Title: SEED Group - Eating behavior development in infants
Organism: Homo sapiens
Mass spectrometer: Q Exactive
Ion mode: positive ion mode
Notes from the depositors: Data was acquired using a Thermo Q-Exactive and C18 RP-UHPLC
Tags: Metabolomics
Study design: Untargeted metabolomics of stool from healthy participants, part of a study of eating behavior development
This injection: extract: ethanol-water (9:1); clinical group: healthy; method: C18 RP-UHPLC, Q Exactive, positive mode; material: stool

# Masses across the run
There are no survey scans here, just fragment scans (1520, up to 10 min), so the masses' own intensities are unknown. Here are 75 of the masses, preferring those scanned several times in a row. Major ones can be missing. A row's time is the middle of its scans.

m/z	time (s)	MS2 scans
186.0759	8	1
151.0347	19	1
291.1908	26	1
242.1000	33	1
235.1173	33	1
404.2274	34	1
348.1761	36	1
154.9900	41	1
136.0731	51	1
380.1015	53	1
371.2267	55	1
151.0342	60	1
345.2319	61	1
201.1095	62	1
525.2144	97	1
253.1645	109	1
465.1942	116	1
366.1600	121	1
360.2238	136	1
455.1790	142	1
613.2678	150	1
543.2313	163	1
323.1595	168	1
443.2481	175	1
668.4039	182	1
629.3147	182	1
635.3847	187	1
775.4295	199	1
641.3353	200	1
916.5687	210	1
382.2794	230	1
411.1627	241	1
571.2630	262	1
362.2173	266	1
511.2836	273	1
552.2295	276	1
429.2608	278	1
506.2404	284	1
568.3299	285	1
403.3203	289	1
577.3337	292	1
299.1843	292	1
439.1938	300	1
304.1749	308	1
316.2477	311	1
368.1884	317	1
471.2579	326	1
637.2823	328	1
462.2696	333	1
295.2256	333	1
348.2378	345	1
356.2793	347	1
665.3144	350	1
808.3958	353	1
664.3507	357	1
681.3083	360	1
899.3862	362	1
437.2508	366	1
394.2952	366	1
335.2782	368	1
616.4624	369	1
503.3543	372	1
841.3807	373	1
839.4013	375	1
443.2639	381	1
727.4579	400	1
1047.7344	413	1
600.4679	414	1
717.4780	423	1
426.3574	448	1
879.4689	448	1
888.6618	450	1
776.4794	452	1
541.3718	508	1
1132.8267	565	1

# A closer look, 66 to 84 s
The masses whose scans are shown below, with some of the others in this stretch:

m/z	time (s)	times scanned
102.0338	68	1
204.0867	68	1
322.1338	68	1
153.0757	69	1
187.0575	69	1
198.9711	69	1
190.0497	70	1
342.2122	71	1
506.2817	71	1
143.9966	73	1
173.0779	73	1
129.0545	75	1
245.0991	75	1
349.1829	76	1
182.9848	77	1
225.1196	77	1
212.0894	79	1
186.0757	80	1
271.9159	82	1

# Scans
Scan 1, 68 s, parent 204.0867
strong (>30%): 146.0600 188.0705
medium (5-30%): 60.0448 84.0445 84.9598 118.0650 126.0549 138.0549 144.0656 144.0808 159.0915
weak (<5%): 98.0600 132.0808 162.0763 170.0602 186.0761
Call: Composition C8H14NO5+; not identified further. This scan alone may not settle the call. Much of the strong signal is not assigned to this ion.

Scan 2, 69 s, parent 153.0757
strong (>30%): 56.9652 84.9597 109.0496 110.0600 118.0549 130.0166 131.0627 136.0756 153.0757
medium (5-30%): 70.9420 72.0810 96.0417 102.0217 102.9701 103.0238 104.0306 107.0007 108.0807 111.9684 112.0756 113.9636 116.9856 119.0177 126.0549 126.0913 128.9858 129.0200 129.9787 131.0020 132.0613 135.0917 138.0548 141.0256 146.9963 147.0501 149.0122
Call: Fragments with one fitting formula: 110.0600 C6H8NO+, 109.0496 C3H9O4+. No confident formula. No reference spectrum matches.

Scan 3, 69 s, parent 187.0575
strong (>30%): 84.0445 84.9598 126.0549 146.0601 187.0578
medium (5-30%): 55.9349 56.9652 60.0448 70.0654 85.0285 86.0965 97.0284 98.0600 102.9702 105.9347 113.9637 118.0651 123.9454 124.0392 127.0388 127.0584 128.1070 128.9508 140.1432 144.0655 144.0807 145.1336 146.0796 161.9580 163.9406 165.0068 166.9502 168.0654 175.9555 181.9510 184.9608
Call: Fragments with one fitting formula: 84.0445 C4H6NO+. Commonly read as 84.0445 (glutamate or glutamine fragment), though other structures fit. No confident formula. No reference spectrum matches.

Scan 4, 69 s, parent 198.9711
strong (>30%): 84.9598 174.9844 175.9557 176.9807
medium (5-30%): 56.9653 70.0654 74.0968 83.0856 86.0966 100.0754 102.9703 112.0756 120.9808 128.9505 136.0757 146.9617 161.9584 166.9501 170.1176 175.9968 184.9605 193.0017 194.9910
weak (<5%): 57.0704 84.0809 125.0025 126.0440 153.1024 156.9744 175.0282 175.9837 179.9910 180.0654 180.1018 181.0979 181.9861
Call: Reads as inorganic or metal-containing ion.

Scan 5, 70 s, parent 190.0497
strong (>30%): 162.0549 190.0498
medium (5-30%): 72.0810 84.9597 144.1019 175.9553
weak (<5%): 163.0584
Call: Tentatively Kynurenic acid, O=C(O)c1cc(=O)c2ccccc2[nH]1 (C10H7NO3, [M+H]+). This scan alone may not settle the call.
Structure candidates for C10H7NO3 [M+H]+, most likely first:
67% Kynurenic acid, O=C(O)c1cc(=O)c2ccccc2[nH]1
3% 8-hydroxy-2-quinolinecarboxylic acid, O=C(O)c1ccc2cccc(O)c2n1
30% not listed
Annotated peaks:
190.0498 C10H8NO3+ precursor
162.0549 C9H8NO2+ loss of CO

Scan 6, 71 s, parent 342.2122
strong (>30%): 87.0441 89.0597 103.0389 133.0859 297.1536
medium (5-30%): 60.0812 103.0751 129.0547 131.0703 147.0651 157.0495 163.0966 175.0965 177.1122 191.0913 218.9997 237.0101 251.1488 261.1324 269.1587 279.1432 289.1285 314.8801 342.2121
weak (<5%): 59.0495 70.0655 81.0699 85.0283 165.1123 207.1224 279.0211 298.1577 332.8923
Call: [M+NH4]+ of C14H28O8; a weak lead is CCOC(=O)COCCOCCOCCOCCOCCO or something close to it.
Structure candidates for C14H28O8 [M+NH4]+, most likely first:
42% CCOC(=O)COCCOCCOCCOCCOCCO
58% not listed
Annotated peaks:
342.2121 C14H32NO8+ precursor
297.1536 C12H25O8+ loss of C2H7N
279.1432 C12H23O7+
269.1587 C11H25O7+ loss of C3H7NO
261.1324 C12H21O6+
251.1488 C11H23O6+ loss of C3H9NO2
177.1122 C8H17O4+
175.0965 C8H15O4+
163.0966 C7H15O4+
157.0495 C7H9O4+
147.0651 C6H11O4+
131.0703 C6H11O3+
129.0547 C6H9O3+
103.0751 C5H11O2+
103.0389 C4H7O3+
89.0597 C4H9O2+
87.0441 C4H7O2+

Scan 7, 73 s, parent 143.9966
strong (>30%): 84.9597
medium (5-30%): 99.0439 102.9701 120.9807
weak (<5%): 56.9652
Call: Reads as inorganic or metal-containing ion. This scan alone may not settle the call.

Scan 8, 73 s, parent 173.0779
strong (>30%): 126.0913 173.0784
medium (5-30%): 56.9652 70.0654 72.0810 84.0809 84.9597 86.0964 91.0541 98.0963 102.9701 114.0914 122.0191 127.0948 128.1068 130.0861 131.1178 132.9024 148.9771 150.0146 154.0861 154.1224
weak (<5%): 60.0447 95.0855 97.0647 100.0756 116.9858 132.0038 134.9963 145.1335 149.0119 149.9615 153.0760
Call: No confident formula. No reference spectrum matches.

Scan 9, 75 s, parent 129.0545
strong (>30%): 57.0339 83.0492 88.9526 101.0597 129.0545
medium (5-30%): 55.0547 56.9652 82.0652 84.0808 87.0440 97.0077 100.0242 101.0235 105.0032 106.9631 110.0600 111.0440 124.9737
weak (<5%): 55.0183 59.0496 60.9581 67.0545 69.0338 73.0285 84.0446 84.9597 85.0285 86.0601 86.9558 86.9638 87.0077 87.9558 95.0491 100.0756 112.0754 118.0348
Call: Precursor loses H2O to 111.0440, CO to 101.0597, CH2O2 to 83.0492, C2H2O3 to 55.0547. Fragments with one fitting formula: 111.0440 C6H7O2+, 101.0597 C5H9O2+, 101.0235 C4H5O3+, 87.0440 C4H7O2+, 87.0077 C3H3O3+, 83.0492 C5H7O+, 69.0338 C4H5O+, 59.0496 C3H7O+, 57.0339 C3H5O+, 55.0547 C4H7+. No confident formula. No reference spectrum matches.

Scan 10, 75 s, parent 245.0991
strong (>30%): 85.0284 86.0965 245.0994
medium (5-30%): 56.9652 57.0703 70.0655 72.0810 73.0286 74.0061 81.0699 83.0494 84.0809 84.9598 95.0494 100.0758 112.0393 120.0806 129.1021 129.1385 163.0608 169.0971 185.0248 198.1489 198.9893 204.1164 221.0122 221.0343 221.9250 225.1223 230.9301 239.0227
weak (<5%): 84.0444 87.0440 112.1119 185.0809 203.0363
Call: Fragments with one fitting formula: 169.0971 C8H13N2O2+, 129.1021 C6H13N2O+, 120.0806 C8H10N+, 112.0393 C5H6NO2+, 100.0758 C5H10NO+, 95.0494 C6H7O+, 87.0440 C4H7O2+, 86.0965 C5H12N+, 84.0809 C5H10N+, 84.0444 C4H6NO+, 83.0494 C5H7O+, 81.0699 C6H9+, 73.0286 C3H5O2+, 57.0703 C4H9+. Commonly read as 120.0806 (phenylalanine immonium), 86.0965 (leucine or isoleucine immonium), 84.0809 (lysine or pipecolate immonium), though other structures fit. No confident formula. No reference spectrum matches.

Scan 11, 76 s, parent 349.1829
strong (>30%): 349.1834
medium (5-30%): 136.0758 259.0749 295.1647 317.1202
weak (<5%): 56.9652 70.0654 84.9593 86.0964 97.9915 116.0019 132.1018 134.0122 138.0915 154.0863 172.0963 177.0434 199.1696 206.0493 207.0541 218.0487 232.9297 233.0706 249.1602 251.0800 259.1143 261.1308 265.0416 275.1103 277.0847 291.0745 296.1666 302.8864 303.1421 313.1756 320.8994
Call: Precursor loses C2H6O to 303.1421. Fragments with one fitting formula: 154.0863 C8H12NO2+, 138.0915 C8H12NO+, 136.0758 C8H10NO+, 132.1018 C6H14NO2+, 86.0964 C5H12N+. Commonly read as 136.0758 (tyrosine immonium), though other structures fit. No confident formula. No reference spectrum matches.

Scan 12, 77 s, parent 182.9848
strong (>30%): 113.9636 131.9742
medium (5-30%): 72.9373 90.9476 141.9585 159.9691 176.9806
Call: Reads as inorganic or metal-containing ion.

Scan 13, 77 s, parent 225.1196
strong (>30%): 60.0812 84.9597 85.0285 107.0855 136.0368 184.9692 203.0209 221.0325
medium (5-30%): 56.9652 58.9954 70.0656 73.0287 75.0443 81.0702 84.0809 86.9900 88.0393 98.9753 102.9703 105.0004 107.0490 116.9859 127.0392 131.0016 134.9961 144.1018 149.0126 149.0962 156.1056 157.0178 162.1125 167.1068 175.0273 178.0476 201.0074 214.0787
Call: Fragments with one fitting formula: 162.1125 C7H16NO3+, 149.0962 C10H13O+, 144.1018 C7H14NO2+, 88.0393 C3H6NO2+, 85.0285 C4H5O2+, 84.0809 C5H10N+, 81.0702 C6H9+, 75.0443 C3H7O2+, 73.0287 C3H5O2+, 70.0656 C4H8N+, 60.0812 C3H10N+. Commonly read as 85.0285 (the acylcarnitine marker), though other structures fit. No confident formula. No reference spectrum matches.

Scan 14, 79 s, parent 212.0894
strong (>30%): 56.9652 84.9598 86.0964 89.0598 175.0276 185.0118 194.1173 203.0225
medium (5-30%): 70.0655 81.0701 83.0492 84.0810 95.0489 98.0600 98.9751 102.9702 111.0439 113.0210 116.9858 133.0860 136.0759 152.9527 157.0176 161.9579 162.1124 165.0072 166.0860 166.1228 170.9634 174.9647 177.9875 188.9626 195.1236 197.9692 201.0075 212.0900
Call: Composition C8H15NNaO4+; not identified further. This ion alone may not settle the call. Much of the strong signal is not assigned to this ion.

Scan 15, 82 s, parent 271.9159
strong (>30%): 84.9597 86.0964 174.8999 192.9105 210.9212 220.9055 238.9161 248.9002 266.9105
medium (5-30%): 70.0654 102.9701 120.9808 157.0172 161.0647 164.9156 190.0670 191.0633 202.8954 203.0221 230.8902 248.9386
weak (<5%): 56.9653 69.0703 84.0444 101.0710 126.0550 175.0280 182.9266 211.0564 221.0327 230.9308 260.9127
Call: Reads as inorganic or metal-containing ion.

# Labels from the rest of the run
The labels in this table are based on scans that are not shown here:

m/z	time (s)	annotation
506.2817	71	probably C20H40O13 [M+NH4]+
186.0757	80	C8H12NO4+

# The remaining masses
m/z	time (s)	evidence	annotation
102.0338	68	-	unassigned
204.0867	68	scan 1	probably C8H14NO5+ (the spectrum may be mixed)
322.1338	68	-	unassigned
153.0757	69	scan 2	unassigned
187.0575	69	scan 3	unassigned
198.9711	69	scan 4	probably an inorganic or metal-containing ion
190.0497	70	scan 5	tentatively Kynurenic acid, C10H7NO3 [M+H]+
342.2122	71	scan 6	tentatively CCOC(=O)COCCOCCOCCOCCOCCO or an isomer, C14H28O8 [M+NH4]+, usually a lab contaminant
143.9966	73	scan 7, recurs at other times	probably an inorganic or metal-containing ion (perhaps background, or a peak's tail)
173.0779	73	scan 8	unassigned
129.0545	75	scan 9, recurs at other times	unassigned (perhaps background, or a peak's tail)
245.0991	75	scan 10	unassigned
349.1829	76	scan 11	unassigned
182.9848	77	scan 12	probably an inorganic or metal-containing ion
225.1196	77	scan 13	unassigned
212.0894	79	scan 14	probably C8H15NNaO4+ (the spectrum may be mixed)
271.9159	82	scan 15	probably an inorganic or metal-containing ion